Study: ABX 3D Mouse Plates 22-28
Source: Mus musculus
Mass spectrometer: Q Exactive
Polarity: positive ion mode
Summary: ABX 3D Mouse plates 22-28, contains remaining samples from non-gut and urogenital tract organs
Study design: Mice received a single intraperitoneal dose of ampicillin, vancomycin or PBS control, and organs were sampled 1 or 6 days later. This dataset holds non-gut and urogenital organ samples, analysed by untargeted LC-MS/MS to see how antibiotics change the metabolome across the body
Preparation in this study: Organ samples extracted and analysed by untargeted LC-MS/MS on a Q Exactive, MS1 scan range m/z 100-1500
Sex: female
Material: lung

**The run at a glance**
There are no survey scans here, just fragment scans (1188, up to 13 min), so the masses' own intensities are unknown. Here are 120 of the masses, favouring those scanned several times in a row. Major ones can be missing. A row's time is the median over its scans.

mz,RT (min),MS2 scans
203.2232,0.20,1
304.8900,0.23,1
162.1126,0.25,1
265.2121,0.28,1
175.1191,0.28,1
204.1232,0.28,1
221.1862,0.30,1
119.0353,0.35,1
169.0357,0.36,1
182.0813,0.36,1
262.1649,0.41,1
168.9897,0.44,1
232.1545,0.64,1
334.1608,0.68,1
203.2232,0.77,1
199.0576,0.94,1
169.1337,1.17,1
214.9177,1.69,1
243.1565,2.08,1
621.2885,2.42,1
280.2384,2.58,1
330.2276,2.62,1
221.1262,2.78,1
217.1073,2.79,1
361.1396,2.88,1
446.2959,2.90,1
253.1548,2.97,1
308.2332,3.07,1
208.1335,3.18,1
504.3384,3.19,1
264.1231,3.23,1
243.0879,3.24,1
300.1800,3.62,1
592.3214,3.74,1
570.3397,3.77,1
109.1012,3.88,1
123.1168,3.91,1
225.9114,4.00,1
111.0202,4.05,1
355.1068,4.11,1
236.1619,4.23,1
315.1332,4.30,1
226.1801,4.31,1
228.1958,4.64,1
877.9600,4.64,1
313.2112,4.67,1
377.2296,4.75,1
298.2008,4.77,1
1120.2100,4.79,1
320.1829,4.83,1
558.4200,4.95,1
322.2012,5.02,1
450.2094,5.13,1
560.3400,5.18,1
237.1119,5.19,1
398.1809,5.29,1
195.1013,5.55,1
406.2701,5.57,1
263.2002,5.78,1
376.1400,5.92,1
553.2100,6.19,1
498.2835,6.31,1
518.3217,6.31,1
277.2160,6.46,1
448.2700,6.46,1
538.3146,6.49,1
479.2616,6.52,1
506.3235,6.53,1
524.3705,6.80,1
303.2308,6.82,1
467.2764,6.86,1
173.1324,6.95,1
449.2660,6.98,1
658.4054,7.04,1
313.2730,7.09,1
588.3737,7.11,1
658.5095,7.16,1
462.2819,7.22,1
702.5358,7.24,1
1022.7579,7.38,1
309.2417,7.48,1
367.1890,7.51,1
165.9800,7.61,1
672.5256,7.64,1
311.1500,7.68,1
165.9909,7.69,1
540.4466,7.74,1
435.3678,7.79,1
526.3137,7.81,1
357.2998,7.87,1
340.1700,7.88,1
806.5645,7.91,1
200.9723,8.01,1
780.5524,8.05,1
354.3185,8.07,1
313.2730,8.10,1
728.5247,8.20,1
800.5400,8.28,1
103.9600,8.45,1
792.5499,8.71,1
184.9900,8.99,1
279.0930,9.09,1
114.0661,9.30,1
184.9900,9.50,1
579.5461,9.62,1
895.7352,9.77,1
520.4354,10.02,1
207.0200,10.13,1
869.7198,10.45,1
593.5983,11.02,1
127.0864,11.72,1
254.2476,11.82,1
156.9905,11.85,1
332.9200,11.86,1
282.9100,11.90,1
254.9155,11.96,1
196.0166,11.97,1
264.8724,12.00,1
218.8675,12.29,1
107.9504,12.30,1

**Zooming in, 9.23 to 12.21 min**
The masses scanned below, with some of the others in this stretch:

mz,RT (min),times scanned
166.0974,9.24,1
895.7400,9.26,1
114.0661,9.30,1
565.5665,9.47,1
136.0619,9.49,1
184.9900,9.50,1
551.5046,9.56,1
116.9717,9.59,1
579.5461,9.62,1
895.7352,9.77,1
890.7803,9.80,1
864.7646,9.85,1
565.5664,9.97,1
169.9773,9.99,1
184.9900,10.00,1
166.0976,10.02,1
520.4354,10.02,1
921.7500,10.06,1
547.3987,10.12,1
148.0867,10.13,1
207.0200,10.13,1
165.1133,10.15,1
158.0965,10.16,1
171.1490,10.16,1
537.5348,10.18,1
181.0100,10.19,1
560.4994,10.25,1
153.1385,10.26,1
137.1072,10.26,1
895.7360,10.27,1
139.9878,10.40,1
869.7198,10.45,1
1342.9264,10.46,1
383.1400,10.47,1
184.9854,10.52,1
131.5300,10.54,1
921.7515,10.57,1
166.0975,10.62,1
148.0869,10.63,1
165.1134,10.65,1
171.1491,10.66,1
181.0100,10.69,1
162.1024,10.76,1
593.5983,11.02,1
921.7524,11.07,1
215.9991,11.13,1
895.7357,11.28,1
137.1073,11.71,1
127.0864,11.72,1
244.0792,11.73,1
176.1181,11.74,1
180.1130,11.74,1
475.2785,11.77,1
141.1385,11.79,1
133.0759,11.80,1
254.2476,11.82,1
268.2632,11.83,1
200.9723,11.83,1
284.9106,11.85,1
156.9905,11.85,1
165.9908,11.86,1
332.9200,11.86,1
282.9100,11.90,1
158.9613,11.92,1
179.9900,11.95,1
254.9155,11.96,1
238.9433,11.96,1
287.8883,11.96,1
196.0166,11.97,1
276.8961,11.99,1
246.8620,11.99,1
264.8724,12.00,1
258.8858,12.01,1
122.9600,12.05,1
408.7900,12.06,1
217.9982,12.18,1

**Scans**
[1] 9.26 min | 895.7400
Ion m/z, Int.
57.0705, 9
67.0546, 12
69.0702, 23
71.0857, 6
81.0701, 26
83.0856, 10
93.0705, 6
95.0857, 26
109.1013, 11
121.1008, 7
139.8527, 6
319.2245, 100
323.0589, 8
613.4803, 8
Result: Ion formula probably C55H100NaO7+.

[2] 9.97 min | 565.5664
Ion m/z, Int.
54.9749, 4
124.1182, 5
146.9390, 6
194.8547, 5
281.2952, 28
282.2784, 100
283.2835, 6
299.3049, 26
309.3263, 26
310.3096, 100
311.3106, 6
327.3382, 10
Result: Likely N-[2-(hexadecanoylamino)ethyl]octadecanamide, CCCCCCCCCCCCCCCCCC(=O)NCCNC(=O)CCCCCCCCCCCCCCC or a close isomer (C36H72N2O2, [M+H]+). Confidence 0.73. Likely class: Fatty Acyls.

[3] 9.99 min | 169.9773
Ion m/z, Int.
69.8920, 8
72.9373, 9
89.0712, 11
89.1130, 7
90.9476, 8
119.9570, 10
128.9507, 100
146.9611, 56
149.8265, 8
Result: Reads as inorganic or metal-containing ion. Confidence 0.80.

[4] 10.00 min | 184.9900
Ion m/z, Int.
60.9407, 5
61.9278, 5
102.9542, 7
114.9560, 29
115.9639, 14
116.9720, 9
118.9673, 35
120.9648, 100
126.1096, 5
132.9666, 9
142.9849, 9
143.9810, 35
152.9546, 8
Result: Reads as inorganic or metal-containing ion. Confidence 0.80.

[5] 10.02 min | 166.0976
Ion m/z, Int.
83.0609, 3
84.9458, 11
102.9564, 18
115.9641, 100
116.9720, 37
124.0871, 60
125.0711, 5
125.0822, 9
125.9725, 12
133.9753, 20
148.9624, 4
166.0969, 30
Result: Precursor loses C2H2O to 124.0871. Ion formula C8H12N3O+; adduct and structure open. This scan alone may not settle the call. Some main peaks are unassigned, so the spectrum may be mixed.

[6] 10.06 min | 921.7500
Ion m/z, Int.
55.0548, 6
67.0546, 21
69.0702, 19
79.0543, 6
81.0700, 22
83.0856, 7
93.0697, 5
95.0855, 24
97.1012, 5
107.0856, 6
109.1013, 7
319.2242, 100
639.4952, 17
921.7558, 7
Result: Ion formula probably C57H102NaO7+.

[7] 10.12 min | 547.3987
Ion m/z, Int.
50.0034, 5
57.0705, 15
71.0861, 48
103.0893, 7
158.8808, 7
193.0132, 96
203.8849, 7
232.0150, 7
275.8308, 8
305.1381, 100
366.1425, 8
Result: Assigned ions: 305.1381 C17H21O5+, 193.0132 C9H5O5+, 71.0861 C5H11+, 57.0705 C4H9+. Ion C33H55O6+, likely [M+H]+ of C33H54O6; structure open. Confidence 0.98. Likely class: Benzene and substituted derivatives.

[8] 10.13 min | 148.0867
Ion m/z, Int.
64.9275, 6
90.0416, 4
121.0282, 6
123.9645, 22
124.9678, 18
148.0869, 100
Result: Ion formula probably C8H10N3+. This scan alone may not settle the call.

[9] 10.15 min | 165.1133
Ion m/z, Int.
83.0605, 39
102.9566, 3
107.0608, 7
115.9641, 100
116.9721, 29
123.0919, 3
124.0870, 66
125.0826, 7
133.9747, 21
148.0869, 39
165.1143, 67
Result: Precursor loses NH3 to 148.0869. Assigned product ions: 148.0869 C8H10N3+, 125.0826 C5H9N4+, 124.0870 C6H10N3+, 83.0605 C4H7N2+. Ion formula probably C8H13N4+.

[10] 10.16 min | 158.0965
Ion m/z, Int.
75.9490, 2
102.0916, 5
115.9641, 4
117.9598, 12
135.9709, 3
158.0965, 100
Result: Reads as inorganic or metal-containing ion. This scan alone may not settle the call. Confidence 0.78.

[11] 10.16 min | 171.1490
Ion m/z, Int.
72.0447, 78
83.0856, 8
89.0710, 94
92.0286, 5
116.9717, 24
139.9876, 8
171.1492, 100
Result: Peaks explained: 89.0710 C3H9N2O+, 83.0856 C6H11+, 72.0447 C3H6NO+. Tentatively 3-Cyclohexyl-1,1-dimethylurea, CN(C)C(=O)NC1CCCCC1 (C9H18N2O, [M+H]+). Confidence 0.57.
Chance of each structure for C9H18N2O [M+H]+: 3-Cyclohexyl-1,1-dimethylurea, CN(C)C(=O)NC1CCCCC1 (0.57) | other (0.43)

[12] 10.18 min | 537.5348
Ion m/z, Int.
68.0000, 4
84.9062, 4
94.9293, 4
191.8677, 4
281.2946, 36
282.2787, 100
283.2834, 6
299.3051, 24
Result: Tentatively N-[2-(hexadecanoylamino)ethyl]hexadecanamide, CCCCCCCCCCCCCCCC(=O)NCCNC(=O)CCCCCCCCCCCCCCC or a related isomer (C34H68N2O2, [M+H]+). Confidence 0.68. Likely class: Fatty Acyls.

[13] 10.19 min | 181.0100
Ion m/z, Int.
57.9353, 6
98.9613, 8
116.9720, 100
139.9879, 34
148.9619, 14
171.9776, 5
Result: Reads as inorganic or metal-containing ion. Confidence 0.80.

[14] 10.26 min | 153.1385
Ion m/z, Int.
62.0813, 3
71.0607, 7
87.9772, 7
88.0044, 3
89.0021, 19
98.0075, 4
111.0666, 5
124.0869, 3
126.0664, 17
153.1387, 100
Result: Ion formula C9H17N2+; adduct and structure open. Another ion of the same compound would help confirm this.

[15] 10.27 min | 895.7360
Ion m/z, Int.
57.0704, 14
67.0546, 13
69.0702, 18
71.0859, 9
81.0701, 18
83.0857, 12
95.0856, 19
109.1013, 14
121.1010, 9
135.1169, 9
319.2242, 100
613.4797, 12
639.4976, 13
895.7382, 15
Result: Ion formula probably C55H100NaO7+.

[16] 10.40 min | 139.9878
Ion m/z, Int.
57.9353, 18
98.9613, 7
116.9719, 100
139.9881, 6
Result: Reads as inorganic or metal-containing ion. Confidence 0.80.

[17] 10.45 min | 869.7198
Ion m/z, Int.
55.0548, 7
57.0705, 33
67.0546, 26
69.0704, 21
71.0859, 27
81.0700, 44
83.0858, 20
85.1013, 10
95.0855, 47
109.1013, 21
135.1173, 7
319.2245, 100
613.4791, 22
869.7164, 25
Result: Fragments: 319.2245 C18H32NaO3+, 95.0855 C7H11+. Ion formula probably C53H98NaO7+.

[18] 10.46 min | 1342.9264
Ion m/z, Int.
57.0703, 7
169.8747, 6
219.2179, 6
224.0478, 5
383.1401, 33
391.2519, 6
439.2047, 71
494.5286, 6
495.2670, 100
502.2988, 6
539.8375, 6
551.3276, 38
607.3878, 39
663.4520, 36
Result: Likely Tris(2,4-di-tert-butylphenyl)phosphate, CC(C)(C)c1ccc(OP(=O)(Oc2ccc(C(C)(C)C)cc2C(C)(C)C)Oc2ccc(C(C)(C)C)cc2C(C)(C)C)c(C(C)(C)C)c1 (C42H63O4P, [2M+NH4]+). Confidence 0.77. Likely class: Organic phosphoric acids and derivatives. Another ion of the same compound would help confirm this.

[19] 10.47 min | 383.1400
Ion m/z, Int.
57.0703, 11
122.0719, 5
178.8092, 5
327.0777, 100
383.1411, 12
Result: Precursor loses C4H8 to 327.0777. Peaks explained: 327.0777 C18H16O4P+, 57.0703 C4H9+. Ion formula probably C22H24O4P+. Confidence 0.64.

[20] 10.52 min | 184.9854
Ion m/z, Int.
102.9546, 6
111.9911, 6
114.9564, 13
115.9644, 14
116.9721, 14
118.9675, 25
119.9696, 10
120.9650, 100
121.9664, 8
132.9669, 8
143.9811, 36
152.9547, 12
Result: Reads as inorganic or metal-containing ion. Confidence 0.80.

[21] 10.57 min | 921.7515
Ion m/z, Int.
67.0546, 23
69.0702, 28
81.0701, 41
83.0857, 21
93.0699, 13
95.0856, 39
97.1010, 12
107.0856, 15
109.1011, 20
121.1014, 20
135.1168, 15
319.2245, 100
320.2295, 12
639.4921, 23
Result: Ion formula probably C57H102NaO7+.

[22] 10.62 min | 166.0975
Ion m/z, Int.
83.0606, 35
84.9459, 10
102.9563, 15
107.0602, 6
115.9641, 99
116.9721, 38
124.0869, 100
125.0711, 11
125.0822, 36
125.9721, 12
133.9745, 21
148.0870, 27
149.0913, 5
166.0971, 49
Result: Precursor loses H2O to 148.0870, C2H2O to 124.0869. Ion formula C8H12N3O+; adduct and structure open. This scan alone may not settle the call.

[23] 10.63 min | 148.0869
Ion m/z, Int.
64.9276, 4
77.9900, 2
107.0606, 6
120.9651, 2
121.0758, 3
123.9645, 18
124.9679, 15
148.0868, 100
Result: Precursor loses HCN to 121.0758. Ion formula C8H10N3+; adduct and structure open. This scan alone may not settle the call.

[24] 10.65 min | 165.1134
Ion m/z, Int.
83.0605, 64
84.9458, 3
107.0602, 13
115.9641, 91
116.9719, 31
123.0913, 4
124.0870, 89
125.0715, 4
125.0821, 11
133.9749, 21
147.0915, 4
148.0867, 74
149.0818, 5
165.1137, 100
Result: Precursor loses NH3 to 148.0867. Ion formula probably C8H13N4+. Confidence 0.88.

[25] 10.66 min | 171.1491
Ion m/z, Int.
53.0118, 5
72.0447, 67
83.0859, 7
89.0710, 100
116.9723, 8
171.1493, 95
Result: Tentatively 3-Cyclohexyl-1,1-dimethylurea, CN(C)C(=O)NC1CCCCC1 (C9H18N2O, [M+H]+). Confidence 0.66.
Chance of each structure for C9H18N2O [M+H]+: 3-Cyclohexyl-1,1-dimethylurea, CN(C)C(=O)NC1CCCCC1 (0.66) | other (0.34)

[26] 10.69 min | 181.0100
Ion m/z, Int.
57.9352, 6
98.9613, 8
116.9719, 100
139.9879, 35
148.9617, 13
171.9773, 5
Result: Reads as inorganic or metal-containing ion. Confidence 0.80.

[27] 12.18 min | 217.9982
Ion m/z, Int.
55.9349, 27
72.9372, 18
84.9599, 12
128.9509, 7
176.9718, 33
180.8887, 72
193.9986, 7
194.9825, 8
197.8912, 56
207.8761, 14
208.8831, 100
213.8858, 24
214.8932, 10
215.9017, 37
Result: Reads as inorganic or metal-containing ion. Confidence 0.80.

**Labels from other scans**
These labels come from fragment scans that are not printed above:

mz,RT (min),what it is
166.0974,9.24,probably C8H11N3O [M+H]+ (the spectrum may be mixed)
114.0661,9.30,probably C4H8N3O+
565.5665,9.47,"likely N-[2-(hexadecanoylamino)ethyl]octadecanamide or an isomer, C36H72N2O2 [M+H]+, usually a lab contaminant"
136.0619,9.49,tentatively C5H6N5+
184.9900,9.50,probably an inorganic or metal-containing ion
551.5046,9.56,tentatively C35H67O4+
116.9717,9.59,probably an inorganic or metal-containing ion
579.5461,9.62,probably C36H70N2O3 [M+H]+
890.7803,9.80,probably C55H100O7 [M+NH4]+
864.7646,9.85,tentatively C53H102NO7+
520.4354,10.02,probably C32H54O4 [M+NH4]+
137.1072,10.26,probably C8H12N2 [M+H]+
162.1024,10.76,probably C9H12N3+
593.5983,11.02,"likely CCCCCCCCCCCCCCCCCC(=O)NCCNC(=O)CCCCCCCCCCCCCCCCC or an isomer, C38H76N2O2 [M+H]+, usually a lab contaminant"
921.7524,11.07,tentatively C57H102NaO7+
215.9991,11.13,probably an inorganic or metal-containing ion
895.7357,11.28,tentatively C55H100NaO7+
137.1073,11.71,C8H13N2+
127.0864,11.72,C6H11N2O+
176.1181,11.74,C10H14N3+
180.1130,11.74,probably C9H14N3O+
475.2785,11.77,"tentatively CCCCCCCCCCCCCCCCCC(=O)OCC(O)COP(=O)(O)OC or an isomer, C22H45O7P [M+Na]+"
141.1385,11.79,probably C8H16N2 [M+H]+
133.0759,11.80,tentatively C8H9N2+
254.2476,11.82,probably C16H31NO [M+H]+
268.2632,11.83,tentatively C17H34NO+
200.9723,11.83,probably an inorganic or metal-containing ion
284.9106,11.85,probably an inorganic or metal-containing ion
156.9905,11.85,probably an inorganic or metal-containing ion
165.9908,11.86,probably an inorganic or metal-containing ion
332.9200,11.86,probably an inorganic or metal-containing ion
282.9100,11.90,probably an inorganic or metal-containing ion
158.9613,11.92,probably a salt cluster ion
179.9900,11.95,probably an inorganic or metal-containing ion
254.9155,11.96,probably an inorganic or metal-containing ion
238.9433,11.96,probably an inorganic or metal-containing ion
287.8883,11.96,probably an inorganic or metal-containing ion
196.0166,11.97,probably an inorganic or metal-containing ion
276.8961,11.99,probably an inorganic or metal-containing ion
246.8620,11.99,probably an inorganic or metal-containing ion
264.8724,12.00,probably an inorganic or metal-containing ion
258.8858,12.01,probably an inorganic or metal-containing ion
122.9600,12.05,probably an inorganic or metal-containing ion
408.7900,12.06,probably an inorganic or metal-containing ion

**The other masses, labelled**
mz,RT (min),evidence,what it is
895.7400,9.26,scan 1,tentatively C55H100NaO7+
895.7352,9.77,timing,probably [M+Na]+ of the molecule that gives 890.7803 (C55H100O7)
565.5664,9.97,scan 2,"likely N-[2-(hexadecanoylamino)ethyl]octadecanamide or an isomer, C36H72N2O2 [M+H]+, usually a lab contaminant"
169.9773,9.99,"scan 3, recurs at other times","probably an inorganic or metal-containing ion (perhaps background, or a peak's tail)"
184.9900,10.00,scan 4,probably an inorganic or metal-containing ion
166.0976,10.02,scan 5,probably C8H12N3O+ (the spectrum may be mixed)
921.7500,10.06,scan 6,tentatively C57H102NaO7+
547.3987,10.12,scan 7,probably C33H54O6 [M+H]+
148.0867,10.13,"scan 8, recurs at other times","tentatively C8H10N3+ (perhaps background, or a peak's tail)"
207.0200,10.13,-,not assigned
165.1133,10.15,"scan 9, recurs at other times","tentatively C8H13N4+ (perhaps background, or a peak's tail)"
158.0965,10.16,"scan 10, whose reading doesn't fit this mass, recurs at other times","not assigned (perhaps background, or a peak's tail)"
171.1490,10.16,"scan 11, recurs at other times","tentatively 3-Cyclohexyl-1,1-dimethylurea, C9H18N2O [M+H]+ (perhaps background, or a peak's tail)"
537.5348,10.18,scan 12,"tentatively N-[2-(hexadecanoylamino)ethyl]hexadecanamide or an isomer, C34H68N2O2 [M+H]+, usually a lab contaminant"
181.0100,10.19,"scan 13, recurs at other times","probably an inorganic or metal-containing ion (perhaps background, or a peak's tail)"
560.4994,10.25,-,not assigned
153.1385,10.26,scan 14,probably C9H17N2+
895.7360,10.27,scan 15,tentatively C55H100NaO7+
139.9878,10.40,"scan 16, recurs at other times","probably an inorganic or metal-containing ion (perhaps background, or a peak's tail)"
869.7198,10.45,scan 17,tentatively C53H98NaO7+
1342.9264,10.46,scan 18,"likely Tris(2,4-di-tert-butylphenyl)phosphate, C42H63O4P [2M+NH4]+, usually a lab contaminant"
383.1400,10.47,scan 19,tentatively C22H24O4P+
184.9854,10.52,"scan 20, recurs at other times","probably an inorganic or metal-containing ion (perhaps background, or a peak's tail)"
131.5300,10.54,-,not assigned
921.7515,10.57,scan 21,tentatively C57H102NaO7+
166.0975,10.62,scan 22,probably C8H12N3O+
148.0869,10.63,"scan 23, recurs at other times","probably C8H10N3+ (perhaps background, or a peak's tail)"
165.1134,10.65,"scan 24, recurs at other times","tentatively C8H13N4+ (perhaps background, or a peak's tail)"
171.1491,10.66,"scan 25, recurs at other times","tentatively 3-Cyclohexyl-1,1-dimethylurea, C9H18N2O [M+H]+ (perhaps background, or a peak's tail)"
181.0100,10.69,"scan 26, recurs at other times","probably an inorganic or metal-containing ion (perhaps background, or a peak's tail)"
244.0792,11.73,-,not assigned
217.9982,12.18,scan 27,probably an inorganic or metal-containing ion

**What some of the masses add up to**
- At 9.80 min, 2 masses probably come from one molecule, C55H100O7: 890.7803 [M+NH4]+ and 895.7352 [M+Na]+.